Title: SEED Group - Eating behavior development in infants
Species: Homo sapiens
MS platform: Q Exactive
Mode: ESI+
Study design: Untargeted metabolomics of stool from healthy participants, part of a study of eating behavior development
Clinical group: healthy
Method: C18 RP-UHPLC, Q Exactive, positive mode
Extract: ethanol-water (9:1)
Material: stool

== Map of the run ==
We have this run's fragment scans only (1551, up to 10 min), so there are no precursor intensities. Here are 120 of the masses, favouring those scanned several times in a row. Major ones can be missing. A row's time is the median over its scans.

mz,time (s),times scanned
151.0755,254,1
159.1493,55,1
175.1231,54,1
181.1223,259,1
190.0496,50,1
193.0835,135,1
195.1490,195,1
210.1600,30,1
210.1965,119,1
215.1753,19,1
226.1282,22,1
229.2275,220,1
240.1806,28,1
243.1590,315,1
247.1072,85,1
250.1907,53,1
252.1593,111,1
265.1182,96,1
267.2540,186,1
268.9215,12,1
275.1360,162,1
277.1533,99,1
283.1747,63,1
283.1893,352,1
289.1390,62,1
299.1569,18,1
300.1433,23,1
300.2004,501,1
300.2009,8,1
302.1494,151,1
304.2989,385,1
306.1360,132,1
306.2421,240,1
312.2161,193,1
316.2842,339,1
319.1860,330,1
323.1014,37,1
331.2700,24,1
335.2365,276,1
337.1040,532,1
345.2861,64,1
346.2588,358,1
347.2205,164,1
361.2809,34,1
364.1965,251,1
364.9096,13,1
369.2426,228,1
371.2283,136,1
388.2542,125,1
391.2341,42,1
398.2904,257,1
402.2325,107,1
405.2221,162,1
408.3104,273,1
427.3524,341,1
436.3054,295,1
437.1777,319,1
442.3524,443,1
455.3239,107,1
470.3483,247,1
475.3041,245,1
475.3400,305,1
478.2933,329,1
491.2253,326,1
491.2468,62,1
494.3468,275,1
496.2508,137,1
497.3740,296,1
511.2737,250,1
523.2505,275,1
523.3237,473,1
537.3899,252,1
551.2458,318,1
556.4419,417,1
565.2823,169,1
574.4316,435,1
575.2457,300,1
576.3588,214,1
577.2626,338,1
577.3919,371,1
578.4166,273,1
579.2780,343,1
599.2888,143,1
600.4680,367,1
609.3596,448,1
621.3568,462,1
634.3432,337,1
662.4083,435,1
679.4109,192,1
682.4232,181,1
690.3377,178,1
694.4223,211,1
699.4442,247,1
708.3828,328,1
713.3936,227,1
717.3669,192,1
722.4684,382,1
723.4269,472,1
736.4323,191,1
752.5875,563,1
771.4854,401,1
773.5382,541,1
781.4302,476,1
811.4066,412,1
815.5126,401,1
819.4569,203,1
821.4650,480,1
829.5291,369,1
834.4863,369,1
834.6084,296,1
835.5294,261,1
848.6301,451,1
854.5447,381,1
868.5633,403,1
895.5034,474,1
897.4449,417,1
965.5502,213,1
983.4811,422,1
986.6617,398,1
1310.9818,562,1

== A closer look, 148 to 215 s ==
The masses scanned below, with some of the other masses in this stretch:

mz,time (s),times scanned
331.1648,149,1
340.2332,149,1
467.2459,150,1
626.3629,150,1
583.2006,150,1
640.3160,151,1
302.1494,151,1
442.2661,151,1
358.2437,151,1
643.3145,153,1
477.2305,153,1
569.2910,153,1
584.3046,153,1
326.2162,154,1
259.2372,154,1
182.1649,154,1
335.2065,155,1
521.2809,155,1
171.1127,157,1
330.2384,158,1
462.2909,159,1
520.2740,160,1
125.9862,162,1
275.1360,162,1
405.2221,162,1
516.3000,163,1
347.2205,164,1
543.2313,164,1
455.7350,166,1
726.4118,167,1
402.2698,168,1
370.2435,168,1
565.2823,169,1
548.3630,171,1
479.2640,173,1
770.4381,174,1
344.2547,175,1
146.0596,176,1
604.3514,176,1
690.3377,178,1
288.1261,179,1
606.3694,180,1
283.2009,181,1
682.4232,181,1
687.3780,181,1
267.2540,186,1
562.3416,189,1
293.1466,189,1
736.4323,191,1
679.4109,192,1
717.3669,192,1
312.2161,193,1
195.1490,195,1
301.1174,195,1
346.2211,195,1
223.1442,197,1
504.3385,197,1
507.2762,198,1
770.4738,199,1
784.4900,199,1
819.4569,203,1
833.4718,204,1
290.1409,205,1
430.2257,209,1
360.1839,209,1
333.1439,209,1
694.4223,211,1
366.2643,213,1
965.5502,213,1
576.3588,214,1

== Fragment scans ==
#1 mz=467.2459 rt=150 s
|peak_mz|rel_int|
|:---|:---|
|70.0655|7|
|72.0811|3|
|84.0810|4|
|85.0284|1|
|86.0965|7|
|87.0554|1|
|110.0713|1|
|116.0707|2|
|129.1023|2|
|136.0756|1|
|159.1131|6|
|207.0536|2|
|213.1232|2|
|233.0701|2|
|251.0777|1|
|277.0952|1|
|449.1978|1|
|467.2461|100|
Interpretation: Small ions: 159.1131 C7H15N2O2+, 136.0756 C8H10NO+, 129.1023 C6H13N2O+, 116.0707 C5H10NO2+, 110.0713 C5H8N3+, 87.0554 C3H7N2O+, 86.0965 C5H12N+, 85.0284 C4H5O2+, 84.0810 C5H10N+, 72.0811 C4H10N+, 70.0655 C4H8N+. Possible markers: 136.0756 (tyrosine immonium), 110.0713 (histidine immonium), 86.0965 (leucine or isoleucine immonium). No formula scored well. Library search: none.

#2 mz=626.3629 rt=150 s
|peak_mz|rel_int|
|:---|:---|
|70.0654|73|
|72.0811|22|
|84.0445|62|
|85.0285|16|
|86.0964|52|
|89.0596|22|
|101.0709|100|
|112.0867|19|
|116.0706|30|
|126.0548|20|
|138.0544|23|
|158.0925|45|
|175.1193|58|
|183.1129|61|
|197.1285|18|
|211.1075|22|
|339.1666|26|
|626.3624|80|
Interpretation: Small ions: 158.0925 C6H12N3O2+, 126.0548 C6H8NO2+, 116.0706 C5H10NO2+, 112.0867 C5H10N3+, 101.0709 C4H9N2O+, 89.0596 C4H9O2+, 86.0964 C5H12N+, 85.0285 C4H5O2+, 84.0445 C4H6NO+, 72.0811 C4H10N+, 70.0654 C4H8N+. Possible markers: 89.0596 (polyethylene glycol unit), 86.0964 (leucine or isoleucine immonium), 84.0445 (glutamate or glutamine fragment). No formula scored well. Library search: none.

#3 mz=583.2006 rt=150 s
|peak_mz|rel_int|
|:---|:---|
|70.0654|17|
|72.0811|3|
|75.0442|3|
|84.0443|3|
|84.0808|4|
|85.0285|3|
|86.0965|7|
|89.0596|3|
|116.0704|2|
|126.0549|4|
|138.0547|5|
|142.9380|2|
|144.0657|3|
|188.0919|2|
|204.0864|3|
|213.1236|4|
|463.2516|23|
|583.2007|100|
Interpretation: Small ions: 144.0657 C6H10NO3+, 126.0549 C6H8NO2+, 116.0704 C5H10NO2+, 89.0596 C4H9O2+, 86.0965 C5H12N+, 85.0285 C4H5O2+, 84.0808 C5H10N+, 84.0443 C4H6NO+, 75.0442 C3H7O2+, 72.0811 C4H10N+, 70.0654 C4H8N+. Possible markers: 86.0965 (leucine or isoleucine immonium), 84.0808 (lysine or pipecolate immonium), 70.0654 (proline immonium). No formula scored well. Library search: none.

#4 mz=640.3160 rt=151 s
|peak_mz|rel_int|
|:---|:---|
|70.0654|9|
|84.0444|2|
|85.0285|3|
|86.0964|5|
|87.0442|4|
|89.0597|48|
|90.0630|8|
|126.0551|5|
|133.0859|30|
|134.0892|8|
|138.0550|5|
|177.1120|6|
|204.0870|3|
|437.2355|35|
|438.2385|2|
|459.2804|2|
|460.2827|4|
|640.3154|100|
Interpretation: Ion C26H51NNaO15+, likely [M+Na]+ of C26H51NO15; structure open. This ion alone may not settle the call. Estimated probability 0.80.
Peak formulas, by exact mass:
- 70.0654 C4H8N+
- 84.0444 C4H6NO+
- 85.0285 C4H5O2+
- 86.0964 C5H12N+
- 87.0442 C4H7O2+
- 89.0597 C4H9O2+
- 126.0551 C6H8NO2+
- 138.0550 C7H8NO2+
- 177.1120 C8H17O4+
- 204.0870 C8H14NO5+
- 437.2355 C18H38NaO10+
- 459.2804 C20H43O11+
- 640.3154 C26H51NNaO15+ (precursor)

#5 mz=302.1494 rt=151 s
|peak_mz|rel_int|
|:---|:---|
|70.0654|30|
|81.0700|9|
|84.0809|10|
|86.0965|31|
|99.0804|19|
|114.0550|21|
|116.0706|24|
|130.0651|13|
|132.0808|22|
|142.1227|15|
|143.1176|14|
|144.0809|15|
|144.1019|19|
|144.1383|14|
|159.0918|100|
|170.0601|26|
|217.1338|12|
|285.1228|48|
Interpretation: Likely trp-pro, NC(Cc1c[nH]c2ccccc12)C(=O)N1CCCC1C(=O)O or a close isomer (C16H19N3O3, [M+H]+). Estimated probability 0.77.
Peak formulas, by exact mass:
- 70.0654 C4H8N+
- 81.0700 C6H9+
- 84.0809 C5H10N+
- 86.0965 C5H12N+
- 99.0804 C6H11O+
- 114.0550 C5H8NO2+
- 116.0706 C5H10NO2+
- 130.0651 C9H8N+
- 132.0808 C9H10N+
- 142.1227 C8H16NO+
- 143.1176 C7H15N2O+
- 144.0809 C10H10N+
- 144.1019 C7H14NO2+
- 159.0918 C10H11N2+
- 170.0601 C11H8NO+
- 217.1338 C13H17N2O+ (loss of C3H3NO2)
- 285.1228 C16H17N2O3+ (loss of NH3)

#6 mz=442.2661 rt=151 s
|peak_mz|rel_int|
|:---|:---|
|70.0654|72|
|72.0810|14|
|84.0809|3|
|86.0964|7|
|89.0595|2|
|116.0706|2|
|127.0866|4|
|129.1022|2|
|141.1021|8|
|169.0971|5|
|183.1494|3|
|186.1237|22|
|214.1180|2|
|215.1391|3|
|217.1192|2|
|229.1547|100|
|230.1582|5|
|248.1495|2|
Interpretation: Ion C20H36N5O6+, likely [M+H]+ of C20H35N5O6; structure open. Estimated probability 0.99.
Peak formulas, by exact mass:
- 70.0654 C4H8N+
- 72.0810 C4H10N+
- 86.0964 C5H12N+
- 127.0866 C6H11N2O+
- 141.1021 C7H13N2O+
- 169.0971 C8H13N2O2+
- 186.1237 C8H16N3O2+
- 229.1547 C11H21N2O3+
Ranked candidates for C20H35N5O6 [M+H]+:
- CCC(C)C(NC(=O)C1CCCN1C(=O)C(NC(=O)C(N)CC(N)=O)C(C)C)C(=O)O (in silico): 10%
- CC(C)CC(NC(=O)C1CCCN1C(=O)C(NC(=O)C(N)CC(N)=O)C(C)C)C(=O)O (in silico): 5%
- something else: 85%

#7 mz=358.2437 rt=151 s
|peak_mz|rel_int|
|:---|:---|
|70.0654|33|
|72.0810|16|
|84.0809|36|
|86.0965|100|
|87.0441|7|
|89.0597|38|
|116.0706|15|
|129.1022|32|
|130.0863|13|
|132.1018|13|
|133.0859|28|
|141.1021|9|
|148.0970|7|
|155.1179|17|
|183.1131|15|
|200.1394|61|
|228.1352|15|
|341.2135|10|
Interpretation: Best ion formula, uncertain: C15H36NO8+. Estimated probability 0.90. Likely class: Organooxygen compounds. A better scan would help confirm this.
Peak formulas, by exact mass:
- 87.0441 C4H7O2+
- 89.0597 C4H9O2+

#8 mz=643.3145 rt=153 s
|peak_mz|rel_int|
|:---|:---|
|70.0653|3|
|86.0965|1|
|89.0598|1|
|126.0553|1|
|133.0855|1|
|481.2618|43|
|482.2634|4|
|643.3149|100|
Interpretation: Best ion formula, uncertain: C26H52NaO16+. A better scan would help confirm this. Estimated probability 0.69.
Peak formulas, by exact mass:
- 481.2618 C20H42NaO11+
- 643.3149 C26H52NaO16+ (precursor)

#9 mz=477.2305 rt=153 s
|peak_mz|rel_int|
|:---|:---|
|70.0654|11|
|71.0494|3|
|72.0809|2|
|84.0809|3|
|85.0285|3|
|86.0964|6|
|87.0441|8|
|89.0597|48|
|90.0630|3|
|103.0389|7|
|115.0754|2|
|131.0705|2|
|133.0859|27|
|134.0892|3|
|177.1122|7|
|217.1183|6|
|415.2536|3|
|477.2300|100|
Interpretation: Best ion formula, uncertain: C21H34N4NaO7+. This ion alone may not settle the call. Estimated probability 0.86.
Peak formulas, by exact mass:
- 70.0654 C4H8N+
- 71.0494 C4H7O+
- 72.0809 C4H10N+
- 84.0809 C5H10N+
- 85.0285 C4H5O2+
- 86.0964 C5H12N+
- 87.0441 C4H7O2+
- 89.0597 C4H9O2+
- 103.0389 C4H7O3+
- 131.0705 C6H11O3+
- 177.1122 C8H17O4+
- 217.1183 C9H17N2O4+
- 477.2300 C21H34N4NaO7+ (precursor)

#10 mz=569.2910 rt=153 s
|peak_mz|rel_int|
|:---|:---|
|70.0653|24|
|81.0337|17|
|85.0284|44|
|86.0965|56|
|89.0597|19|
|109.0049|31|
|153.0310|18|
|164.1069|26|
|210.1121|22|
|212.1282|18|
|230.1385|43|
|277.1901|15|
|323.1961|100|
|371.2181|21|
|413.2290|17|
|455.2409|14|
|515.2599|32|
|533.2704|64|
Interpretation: Mass differences fit 2 H2O to 533.2704, 3 H2O to 515.2599. Small ions: 164.1069 C10H14NO+, 89.0597 C4H9O2+, 86.0965 C5H12N+, 85.0284 C4H5O2+, 81.0337 C5H5O+, 70.0653 C4H8N+. Possible markers: 89.0597 (polyethylene glycol unit), 86.0965 (leucine or isoleucine immonium), 70.0653 (proline immonium). No formula scored well. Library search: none.

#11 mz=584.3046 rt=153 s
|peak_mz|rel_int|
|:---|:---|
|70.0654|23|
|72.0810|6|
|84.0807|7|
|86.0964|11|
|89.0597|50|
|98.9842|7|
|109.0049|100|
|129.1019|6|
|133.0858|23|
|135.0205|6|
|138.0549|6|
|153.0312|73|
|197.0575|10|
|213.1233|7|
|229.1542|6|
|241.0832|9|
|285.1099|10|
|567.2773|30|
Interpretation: Mass differences fit NH3 to 567.2773. Small ions: 138.0549 C7H8NO2+, 89.0597 C4H9O2+, 86.0964 C5H12N+, 84.0807 C5H10N+, 72.0810 C4H10N+, 70.0654 C4H8N+. Possible markers: 89.0597 (polyethylene glycol unit), 70.0654 (proline immonium). No formula scored well. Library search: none.

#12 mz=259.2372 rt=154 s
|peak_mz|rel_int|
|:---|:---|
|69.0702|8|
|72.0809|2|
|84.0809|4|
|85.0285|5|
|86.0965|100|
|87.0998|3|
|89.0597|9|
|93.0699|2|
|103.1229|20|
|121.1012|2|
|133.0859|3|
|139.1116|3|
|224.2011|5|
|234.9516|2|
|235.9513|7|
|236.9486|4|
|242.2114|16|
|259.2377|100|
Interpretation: Ion C14H31N2O2+, likely [M+H]+ of C14H30N2O2; structure open. Estimated probability 0.86. Likely class: Fatty Acyls.
Peak formulas, by exact mass:
- 69.0702 C5H9+
- 85.0285 C4H5O2+
- 86.0965 C5H12N+
- 103.1229 C5H15N2+
- 224.2011 C14H26NO+ (loss of H2O + NH3)
- 242.2114 C14H28NO2+ (loss of NH3)
- 259.2377 C14H31N2O2+ (precursor)

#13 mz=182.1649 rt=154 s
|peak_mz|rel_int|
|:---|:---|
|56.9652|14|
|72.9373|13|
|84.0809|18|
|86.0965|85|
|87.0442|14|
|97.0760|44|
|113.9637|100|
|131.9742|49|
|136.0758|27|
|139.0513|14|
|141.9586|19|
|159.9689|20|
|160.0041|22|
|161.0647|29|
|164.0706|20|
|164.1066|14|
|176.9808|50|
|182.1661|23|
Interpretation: Best ion formula, uncertain: C10H20N3+. This ion alone may not settle the call. Much of the strong signal is not assigned to this ion.

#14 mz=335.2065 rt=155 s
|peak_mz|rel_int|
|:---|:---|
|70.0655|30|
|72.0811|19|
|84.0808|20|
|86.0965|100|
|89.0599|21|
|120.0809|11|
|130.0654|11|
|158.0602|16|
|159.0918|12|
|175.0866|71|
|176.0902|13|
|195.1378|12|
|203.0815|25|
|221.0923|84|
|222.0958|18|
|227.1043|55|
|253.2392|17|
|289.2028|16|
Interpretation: Small ions: 159.0918 C10H11N2+, 130.0654 C9H8N+, 120.0809 C8H10N+, 89.0599 C4H9O2+, 86.0965 C5H12N+, 84.0808 C5H10N+, 72.0811 C4H10N+, 70.0655 C4H8N+. Possible markers: 89.0599 (polyethylene glycol unit), 86.0965 (leucine or isoleucine immonium), 84.0808 (lysine or pipecolate immonium). Tentative formulas, best first: C17H27N4O3+ 0.18. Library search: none.

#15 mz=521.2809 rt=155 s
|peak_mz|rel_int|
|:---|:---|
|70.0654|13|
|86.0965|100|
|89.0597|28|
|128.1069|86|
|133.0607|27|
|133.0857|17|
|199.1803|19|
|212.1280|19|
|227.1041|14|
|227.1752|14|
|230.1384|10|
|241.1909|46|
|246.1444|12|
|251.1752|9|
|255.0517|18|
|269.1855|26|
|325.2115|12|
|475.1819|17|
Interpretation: Ion C22H41N4O10+, likely [M+H]+ of C22H40N4O10; structure open. Estimated probability 0.86.
Peak formulas, by exact mass:
- 70.0654 C4H8N+
- 86.0965 C5H12N+
- 89.0597 C4H9O2+
- 128.1069 C7H14NO+
- 133.0607 C4H9N2O3+
- 199.1803 C11H23N2O+
- 212.1280 C11H18NO3+
- 227.1752 C12H23N2O2+
- 230.1384 C11H20NO4+
- 241.1909 C13H25N2O2+
- 246.1444 C10H20N3O4+
- 251.1752 C14H23N2O2+
- 255.0517 C12H7N4O3+
- 269.1855 C14H25N2O3+
- 325.2115 C17H29N2O4+

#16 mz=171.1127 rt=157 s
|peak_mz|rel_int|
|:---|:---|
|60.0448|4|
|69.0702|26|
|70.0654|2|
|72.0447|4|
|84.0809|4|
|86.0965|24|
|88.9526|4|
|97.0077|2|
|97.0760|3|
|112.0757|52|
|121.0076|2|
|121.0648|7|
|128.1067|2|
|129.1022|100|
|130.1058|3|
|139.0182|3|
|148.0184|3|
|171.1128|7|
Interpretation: Ion C8H15N2O2+, likely [M+H]+ of C8H14N2O2; structure open. Estimated probability 0.83.
Peak formulas, by exact mass:
- 69.0702 C5H9+
- 84.0809 C5H10N+ (loss of C3H5NO2)
- 86.0965 C5H12N+ (loss of C3H3NO2)
- 112.0757 C6H10NO+ (loss of C2H5NO)
- 129.1022 C6H13N2O+ (loss of C2H2O)
- 171.1128 C8H15N2O2+ (precursor)
Ranked candidates for C8H14N2O2 [M+H]+:
- CC(=O)NCCCCCN=C=O (in silico): 16%
- 1,5-diazecane-2,4-dione, O=C1CC(=O)NCCCCCN1: 4%
- something else: 80%

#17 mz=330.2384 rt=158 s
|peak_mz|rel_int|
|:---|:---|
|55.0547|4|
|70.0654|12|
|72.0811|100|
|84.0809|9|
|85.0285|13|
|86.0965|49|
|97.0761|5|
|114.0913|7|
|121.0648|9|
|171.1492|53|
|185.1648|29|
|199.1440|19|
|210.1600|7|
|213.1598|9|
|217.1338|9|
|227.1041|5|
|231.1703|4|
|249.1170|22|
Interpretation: [M+H]+ of C16H31N3O4; a weak lead is Val-Val-Ile, CCC(C)C(NC(=O)C(NC(=O)C(N)C(C)C)C(C)C)C(=O)O or something close to it. Estimated probability 0.52.
Peak formulas, by exact mass:
- 55.0547 C4H7+
- 70.0654 C4H8N+
- 72.0811 C4H10N+
- 84.0809 C5H10N+
- 85.0285 C4H5O2+
- 86.0965 C5H12N+
- 97.0761 C5H9N2+
- 114.0913 C6H12NO+
- 121.0648 C8H9O+
- 171.1492 C9H19N2O+
- 185.1648 C10H21N2O+
- 199.1440 C10H19N2O2+
- 210.1600 C11H20N3O+
- 213.1598 C11H21N2O2+
- 217.1338 C13H17N2O+
Ranked candidates for C16H31N3O4 [M+H]+:
- Val-Val-Ile, CCC(C)C(NC(=O)C(NC(=O)C(N)C(C)C)C(C)C)C(=O)O: 21%
- Val-Ile-Val, CCC(C)C(NC(=O)C(N)C(C)C)C(=O)NC(C(=O)O)C(C)C: 13%
- something else: 66%

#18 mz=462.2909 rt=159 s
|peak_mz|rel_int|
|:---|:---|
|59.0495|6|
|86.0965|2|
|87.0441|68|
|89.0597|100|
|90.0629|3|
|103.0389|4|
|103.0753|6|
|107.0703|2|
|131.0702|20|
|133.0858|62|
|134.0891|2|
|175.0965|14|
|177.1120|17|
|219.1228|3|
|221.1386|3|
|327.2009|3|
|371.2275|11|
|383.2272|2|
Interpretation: [M+NH4]+ of C19H40O11; a weak lead is OCCOCCOCCOCCOCCOCCOCCOCCOCCOCO or something close to it. Estimated probability 0.51.
Peak formulas, by exact mass:
- 59.0495 C3H7O+
- 87.0441 C4H7O2+
- 89.0597 C4H9O2+
- 103.0753 C5H11O2+
- 131.0702 C6H11O3+
- 175.0965 C8H15O4+
- 177.1120 C8H17O4+
- 371.2275 C16H35O9+ (loss of C3H9NO2)

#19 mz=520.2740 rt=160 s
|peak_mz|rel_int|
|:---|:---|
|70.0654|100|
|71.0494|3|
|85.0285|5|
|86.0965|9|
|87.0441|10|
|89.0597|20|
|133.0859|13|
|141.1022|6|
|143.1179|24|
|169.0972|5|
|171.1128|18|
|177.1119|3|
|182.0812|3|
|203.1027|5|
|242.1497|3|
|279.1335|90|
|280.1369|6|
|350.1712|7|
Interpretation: Ion C25H38N5O7+, likely [M+H]+ of C25H37N5O7; structure open. Estimated probability 0.97. Likely class: Polypeptides.
Peak formulas, by exact mass:
- 70.0654 C4H8N+
- 85.0285 C4H5O2+
- 86.0965 C5H12N+
- 87.0441 C4H7O2+
- 141.1022 C7H13N2O+
- 143.1179 C7H15N2O+
- 169.0972 C8H13N2O2+
- 171.1128 C8H15N2O2+
- 203.1027 C8H15N2O4+
- 279.1335 C14H19N2O4+
- 350.1712 C17H24N3O5+

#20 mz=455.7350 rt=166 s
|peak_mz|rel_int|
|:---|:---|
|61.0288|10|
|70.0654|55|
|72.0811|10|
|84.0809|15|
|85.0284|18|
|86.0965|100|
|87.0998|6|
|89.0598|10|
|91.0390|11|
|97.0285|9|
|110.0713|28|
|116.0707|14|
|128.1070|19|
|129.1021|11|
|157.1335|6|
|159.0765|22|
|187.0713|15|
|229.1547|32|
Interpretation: Small ions: 159.0765 C6H11N2O3+, 157.1335 C8H17N2O+, 128.1070 C7H14NO+, 116.0707 C5H10NO2+, 110.0713 C5H8N3+, 97.0285 C5H5O2+, 91.0390 C3H7O3+, 89.0598 C4H9O2+, 86.0965 C5H12N+, 85.0284 C4H5O2+, 84.0809 C5H10N+, 72.0811 C4H10N+, 70.0654 C4H8N+, 61.0288 C2H5O2+. Possible markers: 110.0713 (histidine immonium), 86.0965 (leucine or isoleucine immonium), 84.0809 (lysine or pipecolate immonium). No formula scored well. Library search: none.

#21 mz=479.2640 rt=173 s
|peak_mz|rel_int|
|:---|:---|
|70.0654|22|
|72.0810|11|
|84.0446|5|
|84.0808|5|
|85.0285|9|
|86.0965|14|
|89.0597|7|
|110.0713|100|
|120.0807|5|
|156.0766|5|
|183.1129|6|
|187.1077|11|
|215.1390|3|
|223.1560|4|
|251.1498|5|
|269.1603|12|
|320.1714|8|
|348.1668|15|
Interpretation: Composition C22H35N6O6+; not identified further. Estimated probability 0.94. Likely class: Polypeptides.
Peak formulas, by exact mass:
- 70.0654 C4H8N+
- 72.0810 C4H10N+
- 84.0446 C4H6NO+
- 84.0808 C5H10N+
- 85.0285 C4H5O2+
- 86.0965 C5H12N+
- 110.0713 C5H8N3+
- 120.0807 C8H10N+
- 156.0766 C6H10N3O2+
- 183.1129 C9H15N2O2+
- 187.1077 C8H15N2O3+
- 223.1560 C11H19N4O+
- 269.1603 C12H21N4O3+
- 320.1714 C15H22N5O3+
- 348.1668 C16H22N5O4+

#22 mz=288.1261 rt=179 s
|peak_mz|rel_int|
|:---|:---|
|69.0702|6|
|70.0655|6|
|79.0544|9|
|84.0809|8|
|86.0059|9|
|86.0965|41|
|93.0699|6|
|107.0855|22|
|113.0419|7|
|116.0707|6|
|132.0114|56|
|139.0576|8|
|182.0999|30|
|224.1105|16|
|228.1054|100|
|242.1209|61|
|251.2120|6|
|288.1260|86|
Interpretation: Ion C13H22NO4S+, likely [M+H]+ of C13H21NO4S; structure open. Estimated probability 0.88. Likely class: Carboxylic acids and derivatives.
Peak formulas, by exact mass:
- 69.0702 C5H9+
- 70.0655 C4H8N+
- 79.0544 C6H7+
- 84.0809 C5H10N+
- 86.0059 C3H4NS+
- 86.0965 C5H12N+
- 93.0699 C7H9+
- 107.0855 C8H11+
- 113.0419 C6H9S+
- 116.0707 C5H10NO2+
- 132.0114 C4H6NO2S+
- 139.0576 C8H11S+
- 182.0999 C10H16NS+
- 224.1105 C12H18NOS+ (loss of CH2O2 + H2O)
- 228.1054 C11H18NO2S+ (loss of C2H4O2)
- 242.1209 C12H20NO2S+ (loss of CH2O2)
- 288.1260 C13H22NO4S+ (precursor)

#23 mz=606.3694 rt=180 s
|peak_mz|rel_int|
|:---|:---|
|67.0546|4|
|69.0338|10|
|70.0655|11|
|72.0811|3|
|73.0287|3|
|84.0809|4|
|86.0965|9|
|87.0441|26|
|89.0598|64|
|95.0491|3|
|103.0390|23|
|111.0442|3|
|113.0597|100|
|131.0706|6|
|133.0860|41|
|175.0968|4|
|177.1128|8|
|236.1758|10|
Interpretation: Ion C26H56NO14+, likely [M+NH4]+ of C26H52O14; structure open. A better scan would help confirm this. Estimated probability 0.91.
Peak formulas, by exact mass:
- 69.0338 C4H5O+
- 87.0441 C4H7O2+
- 89.0598 C4H9O2+
- 103.0390 C4H7O3+
- 113.0597 C6H9O2+
- 131.0706 C6H11O3+
- 175.0968 C8H15O4+
- 177.1128 C8H17O4+
Ranked candidates for C26H52O14 [M+NH4]+:
- CCOC(=O)COCCOCCOCCOCCOCCOCCOCCOCCOCCOCCOCCO (in silico): 10%
- COC(=O)CCOCCOCCOCCOCCOCCOCCOCCOCCOCCOCCOCCO: 6%
- something else: 84%

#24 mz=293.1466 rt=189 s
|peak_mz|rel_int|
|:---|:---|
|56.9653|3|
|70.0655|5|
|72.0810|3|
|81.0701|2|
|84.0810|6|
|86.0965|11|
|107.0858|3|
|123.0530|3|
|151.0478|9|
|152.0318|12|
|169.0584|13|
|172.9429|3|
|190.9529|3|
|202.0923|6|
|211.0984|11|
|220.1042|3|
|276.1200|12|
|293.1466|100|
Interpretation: Probably FA 8:1 amide of glutamine, C13H22N2O4, as [M+Na]+. Estimated probability 0.81.
Peak formulas, by exact mass:
- 70.0655 C4H8N+
- 72.0810 C4H10N+
- 81.0701 C6H9+
- 84.0810 C5H10N+
- 86.0965 C5H12N+
- 107.0858 C8H11+
- 123.0530 C4H8N2NaO+
- 151.0478 C5H8N2NaO2+
- 152.0318 C5H7NNaO3+
- 169.0584 C5H10N2NaO3+
- 276.1200 C13H19NNaO4+ (loss of NH3)
- 293.1466 C13H22N2NaO4+ (precursor)

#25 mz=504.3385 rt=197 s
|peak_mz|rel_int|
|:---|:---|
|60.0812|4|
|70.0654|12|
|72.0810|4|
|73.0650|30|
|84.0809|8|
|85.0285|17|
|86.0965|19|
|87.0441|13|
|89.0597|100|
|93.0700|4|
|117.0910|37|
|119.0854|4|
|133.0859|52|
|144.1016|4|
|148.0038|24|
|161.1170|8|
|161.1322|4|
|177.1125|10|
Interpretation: Composition C22H50NO11+; not identified further. Estimated probability 0.99. Likely class: Organooxygen compounds.
Peak formulas, by exact mass:
- 73.0650 C4H9O+
- 85.0285 C4H5O2+
- 87.0441 C4H7O2+
- 89.0597 C4H9O2+
- 93.0700 C7H9+
- 117.0910 C6H13O2+
- 119.0854 C9H11+
- 161.1170 C8H17O3+
- 177.1125 C8H17O4+

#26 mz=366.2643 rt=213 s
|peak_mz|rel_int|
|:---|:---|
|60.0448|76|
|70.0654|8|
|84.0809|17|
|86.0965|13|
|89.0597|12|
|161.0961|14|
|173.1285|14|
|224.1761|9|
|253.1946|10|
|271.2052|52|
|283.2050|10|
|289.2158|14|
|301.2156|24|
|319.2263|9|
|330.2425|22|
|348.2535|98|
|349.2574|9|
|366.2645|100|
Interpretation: Ion C21H36NO4+, likely [M+H]+ of C21H35NO4; structure open. Estimated probability 0.92.
Peak formulas, by exact mass:
- 60.0448 C2H6NO+
- 70.0654 C4H8N+
- 84.0809 C5H10N+
- 86.0965 C5H12N+
- 161.0961 C11H13O+
- 253.1946 C19H25+
- 271.2052 C19H27O+
- 283.2050 C20H27O+
- 289.2158 C19H29O2+ (loss of C2H7NO2)
- 301.2156 C20H29O2+
- 319.2263 C20H31O3+ (loss of CH5NO)
- 330.2425 C21H32NO2+ (loss of 2 H2O)
- 348.2535 C21H34NO3+ (loss of H2O)
- 366.2645 C21H36NO4+ (precursor)

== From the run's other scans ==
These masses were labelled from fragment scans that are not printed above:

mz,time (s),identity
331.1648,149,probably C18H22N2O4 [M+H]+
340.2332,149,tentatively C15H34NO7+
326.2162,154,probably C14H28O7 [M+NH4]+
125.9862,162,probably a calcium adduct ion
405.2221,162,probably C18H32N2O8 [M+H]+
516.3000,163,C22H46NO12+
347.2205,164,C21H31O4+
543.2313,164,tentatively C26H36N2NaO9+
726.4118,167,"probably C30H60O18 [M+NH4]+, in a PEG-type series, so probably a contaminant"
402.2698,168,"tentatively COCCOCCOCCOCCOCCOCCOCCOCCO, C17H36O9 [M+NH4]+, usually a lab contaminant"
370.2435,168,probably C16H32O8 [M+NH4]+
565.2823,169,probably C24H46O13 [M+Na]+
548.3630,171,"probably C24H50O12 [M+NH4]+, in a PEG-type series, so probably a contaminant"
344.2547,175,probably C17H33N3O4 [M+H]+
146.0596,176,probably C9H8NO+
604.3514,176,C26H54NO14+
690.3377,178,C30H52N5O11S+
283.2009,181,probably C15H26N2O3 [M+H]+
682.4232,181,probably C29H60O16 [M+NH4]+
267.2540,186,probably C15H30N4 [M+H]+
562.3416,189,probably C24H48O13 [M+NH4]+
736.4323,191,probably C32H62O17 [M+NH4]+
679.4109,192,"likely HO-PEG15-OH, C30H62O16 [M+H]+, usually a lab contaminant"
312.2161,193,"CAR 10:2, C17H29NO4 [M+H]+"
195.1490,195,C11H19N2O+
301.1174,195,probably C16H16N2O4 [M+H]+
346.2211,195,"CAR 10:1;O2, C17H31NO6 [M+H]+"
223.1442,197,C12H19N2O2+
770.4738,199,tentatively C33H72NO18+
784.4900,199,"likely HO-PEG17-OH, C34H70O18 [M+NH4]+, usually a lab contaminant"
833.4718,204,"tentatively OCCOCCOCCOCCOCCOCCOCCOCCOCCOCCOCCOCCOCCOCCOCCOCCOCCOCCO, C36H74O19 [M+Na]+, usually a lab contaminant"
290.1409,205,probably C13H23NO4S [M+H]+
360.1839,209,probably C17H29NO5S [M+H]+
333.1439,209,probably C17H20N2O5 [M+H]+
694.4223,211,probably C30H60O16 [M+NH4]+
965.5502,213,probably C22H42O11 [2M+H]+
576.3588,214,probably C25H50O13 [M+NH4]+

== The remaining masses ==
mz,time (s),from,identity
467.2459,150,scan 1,unassigned
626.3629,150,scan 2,unassigned
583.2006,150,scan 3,unassigned
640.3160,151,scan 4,probably C26H51NO15 [M+Na]+
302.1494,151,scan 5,"likely trp-pro or an isomer, C16H19N3O3 [M+H]+"
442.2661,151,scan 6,probably C20H35N5O6 [M+H]+
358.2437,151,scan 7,"tentatively C15H36NO8+, in a PEG-type series, so probably a contaminant"
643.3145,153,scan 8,"tentatively C26H52NaO16+, in a PEG-type series, so probably a contaminant"
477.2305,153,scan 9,tentatively C21H34N4NaO7+
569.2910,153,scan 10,unassigned
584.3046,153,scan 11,unassigned
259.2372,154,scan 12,probably C14H30N2O2 [M+H]+
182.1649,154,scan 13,tentatively C10H20N3+ (the spectrum may be mixed)
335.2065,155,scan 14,unassigned
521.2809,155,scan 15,probably C22H40N4O10 [M+H]+
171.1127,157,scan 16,probably C8H14N2O2 [M+H]+
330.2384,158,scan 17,"tentatively Val-Val-Ile or an isomer, C16H31N3O4 [M+H]+"
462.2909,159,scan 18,"tentatively OCCOCCOCCOCCOCCOCCOCCOCCOCCOCO or an isomer, C19H40O11 [M+NH4]+, usually a lab contaminant"
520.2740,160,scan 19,probably C25H37N5O7 [M+H]+
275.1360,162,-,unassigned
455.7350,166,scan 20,unassigned
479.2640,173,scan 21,C22H35N6O6+
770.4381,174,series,"probably a PEG-type polymer or detergent, one of a series with steps of C2H4O"
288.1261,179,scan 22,probably C13H21NO4S [M+H]+
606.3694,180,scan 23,probably C26H52O14 [M+NH4]+
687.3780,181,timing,probably [M+Na]+ of the molecule that gives 682.4232 (C29H60O16)
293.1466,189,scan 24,"likely FA 8:1 amide of glutamine, C13H22N2O4 [M+Na]+"
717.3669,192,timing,"probably [M+K]+ of the molecule that gives 679.4109 (likely HO-PEG15-OH), usually a lab contaminant"
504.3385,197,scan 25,C22H50NO11+
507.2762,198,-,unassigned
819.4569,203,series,"probably a PEG-type polymer or detergent, one of a series with steps of C2H4O"
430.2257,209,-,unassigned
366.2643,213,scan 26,probably C21H35NO4 [M+H]+

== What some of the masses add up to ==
- At 181 s, 2 masses probably come from one molecule, C29H60O16: 682.4232 [M+NH4]+ and 687.3780 [M+Na]+.
- At 192 s, 2 masses probably come from one molecule, likely HO-PEG15-OH (C30H62O16), usually a lab contaminant: 679.4109 [M+H]+ and 717.3669 [M+K]+.